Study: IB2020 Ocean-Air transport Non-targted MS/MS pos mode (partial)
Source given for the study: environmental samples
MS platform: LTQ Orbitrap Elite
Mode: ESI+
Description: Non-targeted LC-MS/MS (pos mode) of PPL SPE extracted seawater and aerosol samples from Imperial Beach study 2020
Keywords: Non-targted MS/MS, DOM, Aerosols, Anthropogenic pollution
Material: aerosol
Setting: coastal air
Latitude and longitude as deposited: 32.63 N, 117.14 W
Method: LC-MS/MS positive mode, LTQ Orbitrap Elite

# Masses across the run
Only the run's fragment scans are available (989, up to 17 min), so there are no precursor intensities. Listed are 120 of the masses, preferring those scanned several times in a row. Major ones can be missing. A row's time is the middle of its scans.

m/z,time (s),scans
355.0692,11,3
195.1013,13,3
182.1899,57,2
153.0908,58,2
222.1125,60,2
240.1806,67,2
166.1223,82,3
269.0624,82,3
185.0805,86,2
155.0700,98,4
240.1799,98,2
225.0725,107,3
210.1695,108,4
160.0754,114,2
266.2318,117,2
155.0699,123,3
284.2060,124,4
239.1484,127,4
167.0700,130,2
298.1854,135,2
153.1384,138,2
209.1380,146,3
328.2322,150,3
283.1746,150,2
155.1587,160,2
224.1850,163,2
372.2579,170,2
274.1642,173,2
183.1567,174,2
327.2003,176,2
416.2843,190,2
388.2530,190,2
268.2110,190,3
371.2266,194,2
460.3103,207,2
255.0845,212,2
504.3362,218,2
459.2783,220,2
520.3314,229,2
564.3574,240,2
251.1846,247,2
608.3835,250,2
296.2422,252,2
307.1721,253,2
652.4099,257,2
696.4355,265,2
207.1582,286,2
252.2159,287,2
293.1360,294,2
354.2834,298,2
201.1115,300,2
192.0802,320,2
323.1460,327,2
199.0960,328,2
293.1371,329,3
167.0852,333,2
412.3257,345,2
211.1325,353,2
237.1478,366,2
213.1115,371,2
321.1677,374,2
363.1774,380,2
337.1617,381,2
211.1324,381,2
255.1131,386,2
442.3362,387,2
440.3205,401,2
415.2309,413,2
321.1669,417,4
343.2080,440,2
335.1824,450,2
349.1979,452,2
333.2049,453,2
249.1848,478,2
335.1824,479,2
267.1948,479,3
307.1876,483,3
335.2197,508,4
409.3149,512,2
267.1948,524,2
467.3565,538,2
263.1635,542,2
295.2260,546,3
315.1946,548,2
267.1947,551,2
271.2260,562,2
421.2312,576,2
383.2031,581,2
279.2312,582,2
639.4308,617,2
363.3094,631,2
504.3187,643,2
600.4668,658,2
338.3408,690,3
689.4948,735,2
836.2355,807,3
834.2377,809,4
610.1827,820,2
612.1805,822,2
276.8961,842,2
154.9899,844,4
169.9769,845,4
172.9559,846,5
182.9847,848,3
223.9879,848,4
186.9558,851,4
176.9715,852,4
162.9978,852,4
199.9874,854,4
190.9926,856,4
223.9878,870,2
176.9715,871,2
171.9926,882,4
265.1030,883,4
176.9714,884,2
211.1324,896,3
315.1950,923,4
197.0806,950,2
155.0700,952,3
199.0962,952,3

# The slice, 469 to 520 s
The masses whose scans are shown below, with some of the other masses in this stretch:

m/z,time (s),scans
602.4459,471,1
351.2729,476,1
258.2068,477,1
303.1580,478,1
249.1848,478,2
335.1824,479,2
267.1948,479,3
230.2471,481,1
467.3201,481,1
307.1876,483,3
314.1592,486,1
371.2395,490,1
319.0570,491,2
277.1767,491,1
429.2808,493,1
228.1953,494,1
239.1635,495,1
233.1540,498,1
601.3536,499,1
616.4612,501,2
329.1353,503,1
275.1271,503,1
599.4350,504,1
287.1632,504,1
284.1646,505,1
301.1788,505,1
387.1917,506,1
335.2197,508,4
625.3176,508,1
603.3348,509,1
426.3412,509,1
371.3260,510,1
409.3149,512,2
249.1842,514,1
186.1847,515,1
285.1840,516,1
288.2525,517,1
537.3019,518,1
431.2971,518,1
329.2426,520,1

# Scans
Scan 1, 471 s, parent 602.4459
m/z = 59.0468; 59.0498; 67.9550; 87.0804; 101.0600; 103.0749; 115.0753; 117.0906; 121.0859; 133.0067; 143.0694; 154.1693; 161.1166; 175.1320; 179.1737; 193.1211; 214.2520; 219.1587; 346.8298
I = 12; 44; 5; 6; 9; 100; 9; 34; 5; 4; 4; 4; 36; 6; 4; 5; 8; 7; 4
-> Likely formula C29H60O11 ([M+NH4]+, ion C29H64NO11+). Estimated probability 0.96. Likely class: Organooxygen compounds.

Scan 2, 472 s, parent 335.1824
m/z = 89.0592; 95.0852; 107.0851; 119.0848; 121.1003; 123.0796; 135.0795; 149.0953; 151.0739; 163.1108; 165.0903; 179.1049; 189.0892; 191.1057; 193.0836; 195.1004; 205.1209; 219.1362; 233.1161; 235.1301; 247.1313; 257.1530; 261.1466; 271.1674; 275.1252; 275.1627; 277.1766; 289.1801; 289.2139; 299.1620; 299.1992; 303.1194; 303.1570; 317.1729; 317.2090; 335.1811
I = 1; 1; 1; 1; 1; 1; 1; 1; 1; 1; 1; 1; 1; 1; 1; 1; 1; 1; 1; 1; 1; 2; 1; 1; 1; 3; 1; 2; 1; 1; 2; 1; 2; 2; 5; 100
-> Composition C17H28NaO5+; not identified further. This ion alone may not settle the call. Estimated probability 0.97.

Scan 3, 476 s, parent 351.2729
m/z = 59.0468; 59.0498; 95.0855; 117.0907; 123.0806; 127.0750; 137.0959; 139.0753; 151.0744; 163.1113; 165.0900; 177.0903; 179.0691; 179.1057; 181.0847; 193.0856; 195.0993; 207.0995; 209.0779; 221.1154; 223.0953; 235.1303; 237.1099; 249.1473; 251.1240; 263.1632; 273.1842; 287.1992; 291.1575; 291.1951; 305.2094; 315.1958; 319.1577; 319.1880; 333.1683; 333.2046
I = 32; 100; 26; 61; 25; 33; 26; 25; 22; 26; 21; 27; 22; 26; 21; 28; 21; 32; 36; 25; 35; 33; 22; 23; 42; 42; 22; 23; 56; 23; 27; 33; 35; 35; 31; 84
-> Tentative composition C18H39O6+. This scan alone may not settle the call.

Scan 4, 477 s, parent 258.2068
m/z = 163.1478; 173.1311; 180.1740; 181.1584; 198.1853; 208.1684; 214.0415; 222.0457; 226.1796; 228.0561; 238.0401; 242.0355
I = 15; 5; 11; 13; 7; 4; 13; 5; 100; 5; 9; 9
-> Likely formula C14H27NO3 ([M+H]+, ion C14H28NO3+). Estimated probability 0.98. Likely class: Fatty Acyls.
Structure candidates for C14H27NO3 [M+H]+, most likely first: COC(=O)CCCCCCCCCCCC(N)=O (in silico): 0.08; 14-amino-14-oxotetradecanoic acid, NC(=O)CCCCCCCCCCCCC(=O)O (in silico): 0.03; other: 0.89

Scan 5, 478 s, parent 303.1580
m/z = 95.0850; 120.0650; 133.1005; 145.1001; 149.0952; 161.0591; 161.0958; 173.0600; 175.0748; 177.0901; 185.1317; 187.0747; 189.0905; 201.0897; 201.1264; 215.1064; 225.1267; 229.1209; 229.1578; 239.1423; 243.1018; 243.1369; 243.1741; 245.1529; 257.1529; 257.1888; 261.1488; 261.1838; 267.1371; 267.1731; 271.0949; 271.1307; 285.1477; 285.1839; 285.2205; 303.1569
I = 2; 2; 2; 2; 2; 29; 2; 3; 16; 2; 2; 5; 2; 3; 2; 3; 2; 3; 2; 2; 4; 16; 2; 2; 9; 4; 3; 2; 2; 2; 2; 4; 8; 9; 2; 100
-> Fragments: 257.1529 C17H21O2+, 243.1369 C16H19O2+, 175.0748 C11H11O2+, 161.0591 C10H9O2+. Composition C18H23O4+; not identified further. Estimated probability 0.99.

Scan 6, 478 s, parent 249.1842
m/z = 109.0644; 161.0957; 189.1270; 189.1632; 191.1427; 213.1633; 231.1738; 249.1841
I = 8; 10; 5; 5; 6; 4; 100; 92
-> Fragments: 231.1738 C16H23O+, 161.0957 C11H13O+, 109.0644 C7H9O+. Composition C16H25O2+; not identified further. Estimated probability 1.00.

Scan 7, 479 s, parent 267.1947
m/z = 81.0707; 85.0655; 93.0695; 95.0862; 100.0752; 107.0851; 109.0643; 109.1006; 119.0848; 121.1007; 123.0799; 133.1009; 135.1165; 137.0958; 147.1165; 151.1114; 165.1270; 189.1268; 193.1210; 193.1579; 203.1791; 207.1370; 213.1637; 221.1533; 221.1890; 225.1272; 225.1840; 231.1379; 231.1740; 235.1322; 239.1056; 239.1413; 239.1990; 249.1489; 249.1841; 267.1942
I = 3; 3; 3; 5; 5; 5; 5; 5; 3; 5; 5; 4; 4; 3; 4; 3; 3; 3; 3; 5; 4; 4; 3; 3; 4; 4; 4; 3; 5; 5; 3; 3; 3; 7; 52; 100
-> Composition C16H27O3+; not identified further. Estimated probability 1.00.

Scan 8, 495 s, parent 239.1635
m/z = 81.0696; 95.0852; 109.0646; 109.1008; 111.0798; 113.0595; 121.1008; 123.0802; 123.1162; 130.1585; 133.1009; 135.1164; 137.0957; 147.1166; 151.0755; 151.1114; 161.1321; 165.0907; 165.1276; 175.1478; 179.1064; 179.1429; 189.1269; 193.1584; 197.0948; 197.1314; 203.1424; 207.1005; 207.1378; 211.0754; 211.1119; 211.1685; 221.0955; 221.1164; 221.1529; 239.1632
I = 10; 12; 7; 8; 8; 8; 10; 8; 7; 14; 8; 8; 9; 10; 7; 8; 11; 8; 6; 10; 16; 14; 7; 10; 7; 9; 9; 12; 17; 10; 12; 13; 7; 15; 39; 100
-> Likely formula C14H22O3 ([M+H]+, ion C14H23O3+). Estimated probability 0.77.

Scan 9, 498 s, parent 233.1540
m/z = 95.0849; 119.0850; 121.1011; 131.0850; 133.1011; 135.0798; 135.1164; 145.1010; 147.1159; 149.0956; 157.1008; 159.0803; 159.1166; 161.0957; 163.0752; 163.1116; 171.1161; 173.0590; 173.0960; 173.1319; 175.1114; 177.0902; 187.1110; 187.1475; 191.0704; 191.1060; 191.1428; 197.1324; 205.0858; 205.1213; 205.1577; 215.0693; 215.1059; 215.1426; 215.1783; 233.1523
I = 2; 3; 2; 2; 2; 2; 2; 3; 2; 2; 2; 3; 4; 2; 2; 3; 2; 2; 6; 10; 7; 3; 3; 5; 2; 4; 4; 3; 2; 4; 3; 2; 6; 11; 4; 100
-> Composition C15H21O2+; not identified further. Estimated probability 1.00.

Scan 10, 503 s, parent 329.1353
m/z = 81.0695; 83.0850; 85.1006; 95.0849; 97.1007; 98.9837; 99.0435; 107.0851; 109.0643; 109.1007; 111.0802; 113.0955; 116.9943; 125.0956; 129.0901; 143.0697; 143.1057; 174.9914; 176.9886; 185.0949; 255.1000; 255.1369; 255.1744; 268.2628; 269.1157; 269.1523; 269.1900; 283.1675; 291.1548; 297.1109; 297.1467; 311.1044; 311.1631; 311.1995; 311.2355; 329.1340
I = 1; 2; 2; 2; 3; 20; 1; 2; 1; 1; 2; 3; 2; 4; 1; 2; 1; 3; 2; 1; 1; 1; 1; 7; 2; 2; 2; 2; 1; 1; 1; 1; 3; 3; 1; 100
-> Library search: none. No formula scored well. Small ions: 125.0956 C8H13O+, 107.0851 C8H11+, 97.1007 C7H13+, 85.1006 C6H13+, 83.0850 C6H11+.

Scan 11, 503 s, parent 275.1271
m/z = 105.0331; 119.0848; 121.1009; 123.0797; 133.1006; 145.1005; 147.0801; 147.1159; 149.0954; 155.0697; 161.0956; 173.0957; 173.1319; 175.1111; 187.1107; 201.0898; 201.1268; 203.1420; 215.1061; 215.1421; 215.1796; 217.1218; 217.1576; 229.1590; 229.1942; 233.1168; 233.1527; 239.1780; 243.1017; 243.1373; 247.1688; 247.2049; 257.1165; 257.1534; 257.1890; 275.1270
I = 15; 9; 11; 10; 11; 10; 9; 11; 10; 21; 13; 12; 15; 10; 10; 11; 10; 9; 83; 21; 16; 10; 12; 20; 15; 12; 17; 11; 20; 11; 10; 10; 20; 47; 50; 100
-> Fragment formulas: 257.1165 C16H17O3+, 243.1017 C15H15O3+, 215.1061 C14H15O2+, 173.1319 C13H17+, 155.0697 C8H11O3+, 105.0331 C7H5O+. Likely formula C16H18O4 ([M+H]+, ion C16H19O4+). Estimated probability 0.81.

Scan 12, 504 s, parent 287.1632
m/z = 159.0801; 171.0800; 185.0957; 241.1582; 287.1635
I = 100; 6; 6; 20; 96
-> Assigned product ions: 241.1582 C17H21O+, 185.0957 C13H13O+, 171.0800 C12H11O+, 159.0801 C11H11O+. Composition C18H23O3+; not identified further. Estimated probability 1.00. Likely class: Prenol lipids.

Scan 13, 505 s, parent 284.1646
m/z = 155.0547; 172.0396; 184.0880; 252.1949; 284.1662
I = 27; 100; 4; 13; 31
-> Tentative composition C13H27NNaO2S+. Estimated probability 0.57.

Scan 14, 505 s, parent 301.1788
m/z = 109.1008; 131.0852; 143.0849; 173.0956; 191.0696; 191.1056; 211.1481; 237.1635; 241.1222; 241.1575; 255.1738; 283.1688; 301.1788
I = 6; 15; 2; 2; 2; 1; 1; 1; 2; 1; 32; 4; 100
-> Assigned ions: 255.1738 C18H23O+, 131.0852 C10H11+, 109.1008 C8H13+. Composition C19H25O3+; not identified further. Estimated probability 1.00.

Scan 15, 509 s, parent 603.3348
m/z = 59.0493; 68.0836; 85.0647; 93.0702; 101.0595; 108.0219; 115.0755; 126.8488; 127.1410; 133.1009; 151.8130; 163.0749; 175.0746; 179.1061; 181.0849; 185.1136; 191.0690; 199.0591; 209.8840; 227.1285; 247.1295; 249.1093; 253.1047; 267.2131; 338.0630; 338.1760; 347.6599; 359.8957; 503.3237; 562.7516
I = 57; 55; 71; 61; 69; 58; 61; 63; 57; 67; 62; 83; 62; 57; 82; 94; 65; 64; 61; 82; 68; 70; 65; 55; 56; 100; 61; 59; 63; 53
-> Composition C30H51O12+; not identified further. This ion alone may not settle the call.

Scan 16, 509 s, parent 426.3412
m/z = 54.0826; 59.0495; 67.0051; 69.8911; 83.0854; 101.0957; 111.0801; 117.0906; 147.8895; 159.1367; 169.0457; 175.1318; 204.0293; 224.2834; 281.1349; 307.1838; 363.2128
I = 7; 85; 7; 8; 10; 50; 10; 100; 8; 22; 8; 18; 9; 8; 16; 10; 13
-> Likely formula C21H44O7 ([M+NH4]+, ion C21H48NO7+). Estimated probability 0.95. Likely class: Organooxygen compounds.
Structure candidates for C21H44O7 [M+NH4]+, most likely first: CC(O)COC(C)COC(C)COC(C)COC(C)COC(C)COC(C)C (in silico): 0.10; CC(C)OC(C)COC(C)COC(C)COC(C)COC(C)COC(C)CO: 0.05; other: 0.85

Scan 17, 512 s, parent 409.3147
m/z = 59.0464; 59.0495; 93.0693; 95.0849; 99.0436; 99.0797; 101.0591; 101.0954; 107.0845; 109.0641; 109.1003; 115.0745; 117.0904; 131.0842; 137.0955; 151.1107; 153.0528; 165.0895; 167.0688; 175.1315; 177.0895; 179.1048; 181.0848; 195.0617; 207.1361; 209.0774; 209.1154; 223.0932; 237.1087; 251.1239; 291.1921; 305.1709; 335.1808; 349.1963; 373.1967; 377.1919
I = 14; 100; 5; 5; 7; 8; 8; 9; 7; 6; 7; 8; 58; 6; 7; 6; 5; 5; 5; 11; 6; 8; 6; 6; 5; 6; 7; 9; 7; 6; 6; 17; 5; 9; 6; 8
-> Elutes with scan 16, and the two masses fit one molecule, C21H44O7, as [M+NH4]+ there and [M+H]+ here. So this ion is probably C21H45O7+.
Structure candidates for C21H44O7 [M+H]+, most likely first: CC(O)COC(C)COC(C)COC(C)COC(C)COC(C)COC(C)C (in silico): 0.09; CC(C)OC(C)COC(C)COC(C)COC(C)COC(C)COC(C)CO: 0.04; other: 0.87

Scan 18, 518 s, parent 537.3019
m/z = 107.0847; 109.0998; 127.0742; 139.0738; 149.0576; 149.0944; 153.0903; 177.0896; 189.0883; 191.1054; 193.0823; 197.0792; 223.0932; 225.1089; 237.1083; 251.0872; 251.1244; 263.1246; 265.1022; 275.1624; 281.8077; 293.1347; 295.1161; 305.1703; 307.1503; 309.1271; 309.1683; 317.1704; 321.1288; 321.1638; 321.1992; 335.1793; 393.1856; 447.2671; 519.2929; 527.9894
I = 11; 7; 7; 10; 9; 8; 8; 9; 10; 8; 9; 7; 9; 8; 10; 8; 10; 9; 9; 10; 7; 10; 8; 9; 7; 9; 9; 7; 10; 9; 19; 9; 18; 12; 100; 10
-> Likely formula C27H46O9 ([M+Na]+, ion C27H46NaO9+). This scan alone may not settle the call. Estimated probability 0.90.

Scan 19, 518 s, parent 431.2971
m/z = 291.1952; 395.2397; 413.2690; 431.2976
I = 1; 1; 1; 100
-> Tentative composition C21H44NaO7+. This ion alone may not settle the call.

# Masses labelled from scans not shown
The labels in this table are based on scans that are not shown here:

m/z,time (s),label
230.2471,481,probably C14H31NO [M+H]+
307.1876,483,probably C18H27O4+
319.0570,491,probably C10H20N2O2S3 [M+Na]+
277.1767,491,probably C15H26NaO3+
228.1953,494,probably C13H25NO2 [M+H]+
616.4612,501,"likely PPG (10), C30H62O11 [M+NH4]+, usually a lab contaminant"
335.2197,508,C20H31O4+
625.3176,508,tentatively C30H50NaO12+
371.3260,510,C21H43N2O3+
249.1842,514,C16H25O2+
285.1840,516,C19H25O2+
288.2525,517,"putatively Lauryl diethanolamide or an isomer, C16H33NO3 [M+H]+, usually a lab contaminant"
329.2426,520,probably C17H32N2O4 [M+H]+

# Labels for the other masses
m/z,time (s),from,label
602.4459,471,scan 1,probably C29H60O11 [M+NH4]+
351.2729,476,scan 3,tentatively C18H39O6+
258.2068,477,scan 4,probably C14H27NO3 [M+H]+
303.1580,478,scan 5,C18H23O4+
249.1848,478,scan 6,C16H25O2+
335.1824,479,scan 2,probably C17H28NaO5+
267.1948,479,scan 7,C16H27O3+
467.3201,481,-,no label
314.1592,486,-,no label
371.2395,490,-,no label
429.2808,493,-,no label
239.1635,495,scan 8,probably C14H22O3 [M+H]+
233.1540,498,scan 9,C15H21O2+
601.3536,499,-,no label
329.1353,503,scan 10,no label
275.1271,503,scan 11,probably C16H18O4 [M+H]+
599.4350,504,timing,"probably [M+H]+ of the molecule that gives 616.4612 (likely PPG (10)), usually a lab contaminant"
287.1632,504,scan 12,C18H23O3+
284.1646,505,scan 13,tentatively C13H27NNaO2S+
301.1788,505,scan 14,C19H25O3+
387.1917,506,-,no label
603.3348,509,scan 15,probably C30H51O12+
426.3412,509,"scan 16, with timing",probably [M+NH4]+ of the molecule that gives 409.3149 (C21H44O7)
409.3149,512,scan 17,probably C21H44O7 [M+H]+
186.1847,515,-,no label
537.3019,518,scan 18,probably C27H46O9 [M+Na]+
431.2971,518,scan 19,tentatively C21H44NaO7+

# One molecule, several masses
- At 501 s, 2 masses probably come from one molecule, likely PPG (10) (C30H62O11), usually a lab contaminant: 616.4612 [M+NH4]+ and 599.4350 [M+H]+.
- At 512 s, 2 masses probably come from one molecule, C21H44O7: 409.3149 [M+H]+ and 426.3412 [M+NH4]+.